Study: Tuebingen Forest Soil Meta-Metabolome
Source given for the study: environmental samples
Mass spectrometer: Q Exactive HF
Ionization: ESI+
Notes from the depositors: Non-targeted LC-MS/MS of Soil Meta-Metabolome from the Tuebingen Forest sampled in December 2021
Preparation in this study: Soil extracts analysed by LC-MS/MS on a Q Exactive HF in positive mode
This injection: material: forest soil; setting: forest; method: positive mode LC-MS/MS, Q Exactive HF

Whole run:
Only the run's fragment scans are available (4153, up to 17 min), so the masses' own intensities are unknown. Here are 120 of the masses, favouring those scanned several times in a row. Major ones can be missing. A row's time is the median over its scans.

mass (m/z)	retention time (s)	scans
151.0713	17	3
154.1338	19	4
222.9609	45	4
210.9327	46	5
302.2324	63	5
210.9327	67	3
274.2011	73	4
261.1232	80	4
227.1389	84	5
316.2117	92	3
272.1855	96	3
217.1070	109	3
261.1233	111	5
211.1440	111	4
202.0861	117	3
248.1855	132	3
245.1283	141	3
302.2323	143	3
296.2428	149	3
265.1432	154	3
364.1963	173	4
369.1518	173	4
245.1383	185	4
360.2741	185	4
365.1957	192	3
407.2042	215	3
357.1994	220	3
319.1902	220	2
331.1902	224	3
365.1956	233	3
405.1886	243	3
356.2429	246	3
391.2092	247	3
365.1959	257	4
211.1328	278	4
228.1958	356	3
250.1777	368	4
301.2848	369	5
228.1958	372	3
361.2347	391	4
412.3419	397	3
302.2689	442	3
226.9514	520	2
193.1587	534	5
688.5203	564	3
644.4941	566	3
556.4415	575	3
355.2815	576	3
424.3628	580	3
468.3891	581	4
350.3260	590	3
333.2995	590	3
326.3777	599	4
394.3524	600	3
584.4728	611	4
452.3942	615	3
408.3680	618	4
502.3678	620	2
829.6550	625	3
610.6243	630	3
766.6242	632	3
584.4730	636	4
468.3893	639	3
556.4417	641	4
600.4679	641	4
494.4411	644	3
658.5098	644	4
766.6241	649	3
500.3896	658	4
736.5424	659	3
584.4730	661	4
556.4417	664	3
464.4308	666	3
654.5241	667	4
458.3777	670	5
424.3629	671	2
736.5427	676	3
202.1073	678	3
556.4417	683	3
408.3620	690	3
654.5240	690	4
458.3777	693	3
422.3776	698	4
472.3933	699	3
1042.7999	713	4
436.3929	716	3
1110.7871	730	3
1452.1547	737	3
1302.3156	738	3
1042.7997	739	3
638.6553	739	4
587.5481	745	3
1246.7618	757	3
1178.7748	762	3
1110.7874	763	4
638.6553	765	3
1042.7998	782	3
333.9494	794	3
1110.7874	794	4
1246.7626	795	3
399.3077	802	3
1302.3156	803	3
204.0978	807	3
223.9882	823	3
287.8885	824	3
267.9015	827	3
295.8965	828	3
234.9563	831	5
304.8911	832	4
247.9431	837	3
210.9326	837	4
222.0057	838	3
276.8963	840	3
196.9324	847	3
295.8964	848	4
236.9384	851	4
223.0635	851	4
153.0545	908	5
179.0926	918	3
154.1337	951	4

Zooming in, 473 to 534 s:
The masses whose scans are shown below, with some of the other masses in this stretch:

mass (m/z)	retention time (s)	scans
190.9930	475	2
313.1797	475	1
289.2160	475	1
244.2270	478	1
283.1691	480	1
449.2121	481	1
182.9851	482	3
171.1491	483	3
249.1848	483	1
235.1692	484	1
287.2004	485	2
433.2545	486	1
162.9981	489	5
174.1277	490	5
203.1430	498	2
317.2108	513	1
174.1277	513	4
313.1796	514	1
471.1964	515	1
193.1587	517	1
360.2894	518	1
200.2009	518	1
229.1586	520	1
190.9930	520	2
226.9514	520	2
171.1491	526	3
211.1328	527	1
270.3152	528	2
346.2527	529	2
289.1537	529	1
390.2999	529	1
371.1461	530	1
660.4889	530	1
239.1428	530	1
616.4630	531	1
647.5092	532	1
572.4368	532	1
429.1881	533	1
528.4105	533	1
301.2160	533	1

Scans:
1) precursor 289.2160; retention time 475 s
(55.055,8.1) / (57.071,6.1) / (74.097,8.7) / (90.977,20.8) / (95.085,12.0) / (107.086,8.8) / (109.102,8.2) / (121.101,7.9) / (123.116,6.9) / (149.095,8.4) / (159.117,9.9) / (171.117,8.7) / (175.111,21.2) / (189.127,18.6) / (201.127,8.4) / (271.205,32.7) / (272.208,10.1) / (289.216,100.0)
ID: Ion formula C19H29O2+; adduct and structure open. Estimated probability 0.99.
Assigned peaks:
- 289.216: precursor
- 175.111: C12H15O+
- 171.117: C13H15+
- 159.117: C12H15+
- 123.116: C9H15+
- 121.101: C9H13+
- 109.102: C8H13+
- 107.086: C8H11+
- 95.085: C7H11+
- 57.071: C4H9+
- 55.055: C4H7+
Possible structures (probability):
- 12% C=CC1(C)CCC2C(C=CC3C(CO)CC(=O)CC32C)C1 as [M+H]+
- 4% Oxandrolone, CC12COC(=O)CC1CCC1C2CCC2(C)C1CCC2(C)O as [M+H-H2O]+
- 84% not listed

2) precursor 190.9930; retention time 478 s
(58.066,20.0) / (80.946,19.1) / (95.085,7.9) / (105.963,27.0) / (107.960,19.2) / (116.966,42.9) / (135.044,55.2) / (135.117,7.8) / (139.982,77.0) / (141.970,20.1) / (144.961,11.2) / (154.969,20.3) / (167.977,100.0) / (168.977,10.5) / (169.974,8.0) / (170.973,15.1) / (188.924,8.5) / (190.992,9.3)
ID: Reads as inorganic or metal-containing ion. Estimated probability 0.80.

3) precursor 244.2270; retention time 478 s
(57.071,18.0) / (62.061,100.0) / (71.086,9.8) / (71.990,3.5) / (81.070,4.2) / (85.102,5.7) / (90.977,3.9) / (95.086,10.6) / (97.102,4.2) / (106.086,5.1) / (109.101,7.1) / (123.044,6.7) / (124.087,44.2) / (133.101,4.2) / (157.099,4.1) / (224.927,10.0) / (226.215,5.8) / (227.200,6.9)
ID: Level 3: NAE 12:0 | C14H29NO2 | [M+H]+.
Assigned peaks:
- 133.101: C10H13+
- 109.101: C8H13+
- 106.086: C4H12NO2+
- 97.102: C7H13+
- 95.086: C7H11+
- 85.102: C6H13+
- 81.070: C6H9+
- 71.086: C5H11+
- 62.061: C2H8NO+
- 57.071: C4H9+

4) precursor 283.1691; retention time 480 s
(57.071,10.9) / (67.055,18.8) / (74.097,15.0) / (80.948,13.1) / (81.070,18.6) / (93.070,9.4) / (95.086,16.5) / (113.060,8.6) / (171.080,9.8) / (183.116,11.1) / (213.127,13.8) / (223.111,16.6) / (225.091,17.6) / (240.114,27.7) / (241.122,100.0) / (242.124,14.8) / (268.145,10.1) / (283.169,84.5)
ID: Likely Miltirone, CC(C)C1=Cc2ccc3c(c2C(=O)C1=O)CCCC3(C)C or a close isomer (C19H22O2, [M+H]+). Estimated probability 0.80.
Assigned peaks:
- 283.169: precursor
- 241.122: C16H17O2+
- 225.091: C15H13O2+
- 213.127: C15H17O+
- 171.080: C12H11O+
- 113.060: C6H9O2+
- 95.086: C7H11+
- 93.070: C7H9+
- 81.070: C6H9+
- 67.055: C5H7+
- 57.071: C4H9+
Possible structures (probability):
- 44% Miltirone, CC(C)C1=Cc2ccc3c(c2C(=O)C1=O)CCCC3(C)C as [M+H]+
- 4% CC1CCCC2(C)C1=C(O)C(=O)c1cc(C(C)C)c(O)cc12 as [M+H-H2O]+
- 52% not listed

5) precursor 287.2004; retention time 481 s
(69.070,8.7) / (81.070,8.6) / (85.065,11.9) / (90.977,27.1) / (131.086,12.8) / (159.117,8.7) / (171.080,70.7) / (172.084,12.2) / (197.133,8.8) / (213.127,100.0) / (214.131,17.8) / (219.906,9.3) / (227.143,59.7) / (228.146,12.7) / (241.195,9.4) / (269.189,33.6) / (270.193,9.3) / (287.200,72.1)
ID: Likely formula C19H26O2 ([M+H]+, ion C19H27O2+). Estimated probability 0.88.
Assigned peaks:
- 287.200: precursor
- 213.127: C15H17O+
- 197.133: C15H17+
- 171.080: C12H11O+
- 159.117: C12H15+
- 131.086: C10H11+
- 85.065: C5H9O+
- 81.070: C6H9+
- 69.070: C5H9+

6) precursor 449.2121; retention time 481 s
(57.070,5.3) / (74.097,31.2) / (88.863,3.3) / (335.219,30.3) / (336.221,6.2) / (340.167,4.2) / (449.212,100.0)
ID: Low-mass fragments fit 74.097 C4H12N+, 57.070 C4H9+. No formula scored well. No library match.

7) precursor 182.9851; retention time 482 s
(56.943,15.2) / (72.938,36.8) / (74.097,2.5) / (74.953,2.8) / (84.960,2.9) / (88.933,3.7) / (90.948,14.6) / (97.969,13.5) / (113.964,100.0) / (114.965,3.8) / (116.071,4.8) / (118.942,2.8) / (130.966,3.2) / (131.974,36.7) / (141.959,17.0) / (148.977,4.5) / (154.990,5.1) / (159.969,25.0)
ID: Reads as inorganic or metal-containing ion. Estimated probability 0.80.

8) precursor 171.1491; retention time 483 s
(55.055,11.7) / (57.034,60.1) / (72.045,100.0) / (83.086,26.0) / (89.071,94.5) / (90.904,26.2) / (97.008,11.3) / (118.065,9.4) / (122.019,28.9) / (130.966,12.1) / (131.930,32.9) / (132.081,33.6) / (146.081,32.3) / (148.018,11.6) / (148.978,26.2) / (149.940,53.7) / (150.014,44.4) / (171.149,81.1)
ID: Likely formula C9H18N2O ([M+H]+, ion C9H19N2O+).

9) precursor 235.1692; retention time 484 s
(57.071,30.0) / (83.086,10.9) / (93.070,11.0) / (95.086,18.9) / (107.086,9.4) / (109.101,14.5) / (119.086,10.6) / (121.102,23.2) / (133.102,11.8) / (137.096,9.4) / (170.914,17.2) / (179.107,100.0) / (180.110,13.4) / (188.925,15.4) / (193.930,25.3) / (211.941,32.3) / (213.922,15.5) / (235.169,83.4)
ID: Ion formula C15H23O2+; adduct and structure open. Estimated probability 0.99.
Assigned peaks:
- 235.169: precursor
- 179.107: C11H15O2+
- 137.096: C9H13O+
- 133.102: C10H13+
- 121.102: C9H13+
- 119.086: C9H11+
- 109.101: C8H13+
- 107.086: C8H11+
- 95.086: C7H11+
- 93.070: C7H9+
- 83.086: C6H11+
- 57.071: C4H9+

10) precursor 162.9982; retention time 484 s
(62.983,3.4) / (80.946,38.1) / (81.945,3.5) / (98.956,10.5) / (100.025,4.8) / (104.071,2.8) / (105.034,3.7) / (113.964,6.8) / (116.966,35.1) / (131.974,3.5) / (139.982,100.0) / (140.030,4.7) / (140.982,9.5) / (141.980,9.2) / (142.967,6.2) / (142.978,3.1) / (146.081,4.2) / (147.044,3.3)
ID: Reads as inorganic or metal-containing ion. Estimated probability 0.80.

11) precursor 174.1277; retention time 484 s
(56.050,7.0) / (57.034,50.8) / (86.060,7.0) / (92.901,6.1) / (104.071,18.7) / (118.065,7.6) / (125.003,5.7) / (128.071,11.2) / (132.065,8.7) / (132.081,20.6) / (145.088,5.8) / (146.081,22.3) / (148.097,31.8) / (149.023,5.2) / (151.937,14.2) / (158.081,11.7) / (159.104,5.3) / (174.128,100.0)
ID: Best ion formula, uncertain: C12H16N+. Much of the strong signal is not assigned to this ion.

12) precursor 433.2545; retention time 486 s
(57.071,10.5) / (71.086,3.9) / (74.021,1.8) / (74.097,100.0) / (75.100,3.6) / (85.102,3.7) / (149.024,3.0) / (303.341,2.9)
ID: Best ion formula, uncertain: C23H38NaO6+. Another ion of the same compound would help confirm this. Much of the strong signal is not assigned to this ion.

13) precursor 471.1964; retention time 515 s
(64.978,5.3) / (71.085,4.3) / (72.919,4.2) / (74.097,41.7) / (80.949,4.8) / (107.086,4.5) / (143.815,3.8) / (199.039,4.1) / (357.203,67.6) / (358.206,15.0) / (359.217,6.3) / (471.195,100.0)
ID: Low-mass fragments fit 107.086 C8H11+, 74.097 C4H12N+. No formula scored well. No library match.

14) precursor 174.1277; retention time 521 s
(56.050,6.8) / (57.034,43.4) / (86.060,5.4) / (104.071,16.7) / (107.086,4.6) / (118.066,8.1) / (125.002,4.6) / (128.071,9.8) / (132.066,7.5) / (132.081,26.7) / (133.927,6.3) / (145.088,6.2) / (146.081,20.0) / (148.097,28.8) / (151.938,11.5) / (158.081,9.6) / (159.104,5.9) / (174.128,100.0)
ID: Best ion formula, uncertain: C12H16N+.

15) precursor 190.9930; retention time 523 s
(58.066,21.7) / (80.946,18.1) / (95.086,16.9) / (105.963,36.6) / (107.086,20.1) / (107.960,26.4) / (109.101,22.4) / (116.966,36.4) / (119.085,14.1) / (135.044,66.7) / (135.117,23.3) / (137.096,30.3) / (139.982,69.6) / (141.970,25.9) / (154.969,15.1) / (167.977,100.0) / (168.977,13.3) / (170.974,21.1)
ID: Reads as inorganic or metal-containing ion. Estimated probability 0.80.

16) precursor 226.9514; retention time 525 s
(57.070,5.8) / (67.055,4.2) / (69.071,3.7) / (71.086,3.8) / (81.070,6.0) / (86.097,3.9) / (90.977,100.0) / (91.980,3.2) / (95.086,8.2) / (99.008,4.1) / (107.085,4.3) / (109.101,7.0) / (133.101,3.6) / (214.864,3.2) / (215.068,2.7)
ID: Reads as salt cluster ion. Estimated probability 0.97.

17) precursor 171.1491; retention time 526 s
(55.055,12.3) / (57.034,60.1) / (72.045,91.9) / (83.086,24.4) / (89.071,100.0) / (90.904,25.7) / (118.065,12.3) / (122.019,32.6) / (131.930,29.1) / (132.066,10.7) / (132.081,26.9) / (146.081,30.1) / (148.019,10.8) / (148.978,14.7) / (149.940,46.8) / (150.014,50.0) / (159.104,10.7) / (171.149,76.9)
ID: Likely formula C9H18N2O ([M+H]+, ion C9H19N2O+).

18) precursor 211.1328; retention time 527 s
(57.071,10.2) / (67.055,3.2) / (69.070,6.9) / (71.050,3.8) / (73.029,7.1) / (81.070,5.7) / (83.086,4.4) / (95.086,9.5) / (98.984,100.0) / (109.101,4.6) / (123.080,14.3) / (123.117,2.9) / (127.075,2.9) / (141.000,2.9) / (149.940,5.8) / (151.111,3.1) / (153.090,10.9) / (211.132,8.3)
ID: Ion formula C12H19O3+; adduct and structure open. Much of the strong signal is not assigned to this ion.

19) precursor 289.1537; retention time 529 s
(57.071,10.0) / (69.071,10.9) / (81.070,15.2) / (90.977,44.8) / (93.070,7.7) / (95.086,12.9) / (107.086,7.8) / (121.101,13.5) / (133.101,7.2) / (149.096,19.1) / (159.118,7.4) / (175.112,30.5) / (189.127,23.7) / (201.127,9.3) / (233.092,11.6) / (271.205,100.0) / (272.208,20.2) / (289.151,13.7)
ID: Ion formula C12H27NaO4P+; adduct and structure open. Another ion of the same compound would help confirm this. Much of the strong signal is not assigned to this ion.

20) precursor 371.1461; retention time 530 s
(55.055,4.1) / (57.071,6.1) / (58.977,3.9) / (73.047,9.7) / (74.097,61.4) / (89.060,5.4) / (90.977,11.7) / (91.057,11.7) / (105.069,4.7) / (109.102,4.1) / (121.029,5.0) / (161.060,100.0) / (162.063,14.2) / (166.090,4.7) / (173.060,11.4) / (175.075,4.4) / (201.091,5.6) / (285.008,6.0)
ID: Low-mass fragments fit 89.060 C4H9O2+, 74.097 C4H12N+. No formula scored well. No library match.

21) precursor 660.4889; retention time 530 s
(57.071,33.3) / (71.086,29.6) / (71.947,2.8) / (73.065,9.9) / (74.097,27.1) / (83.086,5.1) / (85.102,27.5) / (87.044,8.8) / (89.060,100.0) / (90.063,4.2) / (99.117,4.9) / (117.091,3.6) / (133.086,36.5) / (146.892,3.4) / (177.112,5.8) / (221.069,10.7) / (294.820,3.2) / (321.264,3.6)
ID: Ion formula C32H70NO12+; adduct and structure open. Estimated probability 1.00. Class: Organooxygen compounds.
Assigned peaks:
- 221.069: C11H11NO4+•
- 177.112: C8H17O4+
- 133.086: C6H13O3+
- 99.117: C7H15+
- 89.060: C4H9O2+
- 87.044: C4H7O2+
- 85.102: C6H13+
- 83.086: C6H11+
- 73.065: C4H9O+
- 71.086: C5H11+
- 57.071: C4H9+

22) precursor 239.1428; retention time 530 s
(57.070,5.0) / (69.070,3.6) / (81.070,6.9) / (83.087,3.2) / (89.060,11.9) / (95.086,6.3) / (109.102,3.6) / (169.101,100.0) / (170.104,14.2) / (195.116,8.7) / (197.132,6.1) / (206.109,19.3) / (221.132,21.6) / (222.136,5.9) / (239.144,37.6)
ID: Ion formula C17H19O+; adduct and structure open. Estimated probability 0.94.
Assigned peaks:
- 239.144: precursor
- 206.109: C16H14+•
- 169.101: C13H13+
- 95.086: C7H11+
- 81.070: C6H9+
- 57.070: C4H9+

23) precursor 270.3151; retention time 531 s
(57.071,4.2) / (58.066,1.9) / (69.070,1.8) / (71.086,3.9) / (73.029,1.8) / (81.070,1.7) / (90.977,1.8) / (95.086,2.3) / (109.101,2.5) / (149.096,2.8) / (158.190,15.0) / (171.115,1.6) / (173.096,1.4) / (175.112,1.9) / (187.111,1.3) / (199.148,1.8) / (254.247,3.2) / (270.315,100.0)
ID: Ion formula C18H40N+; adduct and structure open. Estimated probability 0.98. Class: Organonitrogen compounds.
Assigned peaks:
- 270.315: precursor
- 158.190: C10H24N+
- 71.086: C5H11+
- 69.070: C5H9+
- 58.066: C3H8N+
- 57.071: C4H9+

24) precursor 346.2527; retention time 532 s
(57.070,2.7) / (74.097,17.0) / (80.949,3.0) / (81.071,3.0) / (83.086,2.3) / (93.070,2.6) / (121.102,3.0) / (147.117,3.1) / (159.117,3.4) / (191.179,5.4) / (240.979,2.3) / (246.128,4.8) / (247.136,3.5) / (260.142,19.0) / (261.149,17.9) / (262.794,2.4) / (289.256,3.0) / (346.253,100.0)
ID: Best ion formula, uncertain: C25H32N+.

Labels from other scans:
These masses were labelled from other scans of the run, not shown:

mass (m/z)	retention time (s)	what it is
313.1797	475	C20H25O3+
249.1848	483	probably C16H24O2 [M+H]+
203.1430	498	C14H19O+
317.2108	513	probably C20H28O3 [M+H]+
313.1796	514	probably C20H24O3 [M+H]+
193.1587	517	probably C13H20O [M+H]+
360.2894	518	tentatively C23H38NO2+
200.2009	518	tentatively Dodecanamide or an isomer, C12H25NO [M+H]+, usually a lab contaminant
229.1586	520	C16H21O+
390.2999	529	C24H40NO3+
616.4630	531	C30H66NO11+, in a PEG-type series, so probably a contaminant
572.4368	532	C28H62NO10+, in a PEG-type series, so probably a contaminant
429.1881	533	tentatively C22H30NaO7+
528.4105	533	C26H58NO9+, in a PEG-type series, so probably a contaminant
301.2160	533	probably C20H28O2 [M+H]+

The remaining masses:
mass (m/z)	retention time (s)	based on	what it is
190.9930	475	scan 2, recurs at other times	probably an inorganic or metal-containing ion (perhaps background, or a peak's tail)
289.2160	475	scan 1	C19H29O2+
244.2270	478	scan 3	NAE 12:0, C14H29NO2 [M+H]+
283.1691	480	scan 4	likely Miltirone or an isomer, C19H22O2 [M+H]+
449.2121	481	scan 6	unassigned
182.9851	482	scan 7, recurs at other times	probably an inorganic or metal-containing ion (perhaps background, or a peak's tail)
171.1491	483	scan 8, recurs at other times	probably C9H18N2O [M+H]+ (perhaps background, or a peak's tail)
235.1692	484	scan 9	C15H23O2+
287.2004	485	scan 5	probably C19H26O2 [M+H]+
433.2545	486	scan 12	tentatively C23H38NaO6+ (the spectrum may be mixed)
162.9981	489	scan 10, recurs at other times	probably an inorganic or metal-containing ion (perhaps background, or a peak's tail)
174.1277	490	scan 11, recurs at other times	tentatively C12H16N+ (the spectrum may be mixed) (perhaps background, or a peak's tail)
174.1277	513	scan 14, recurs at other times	tentatively C12H16N+ (perhaps background, or a peak's tail)
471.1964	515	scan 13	unassigned
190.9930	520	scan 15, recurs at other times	probably an inorganic or metal-containing ion (perhaps background, or a peak's tail)
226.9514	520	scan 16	probably a salt cluster ion
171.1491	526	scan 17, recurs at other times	probably C9H18N2O [M+H]+ (perhaps background, or a peak's tail)
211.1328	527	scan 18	probably C12H19O3+ (the spectrum may be mixed)
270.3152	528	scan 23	C18H40N+
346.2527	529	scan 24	tentatively C25H32N+
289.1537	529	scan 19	probably C12H27NaO4P+ (the spectrum may be mixed)
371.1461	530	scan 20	unassigned
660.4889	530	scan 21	C32H70NO12+, in a PEG-type series, so probably a contaminant
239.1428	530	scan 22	C17H19O+
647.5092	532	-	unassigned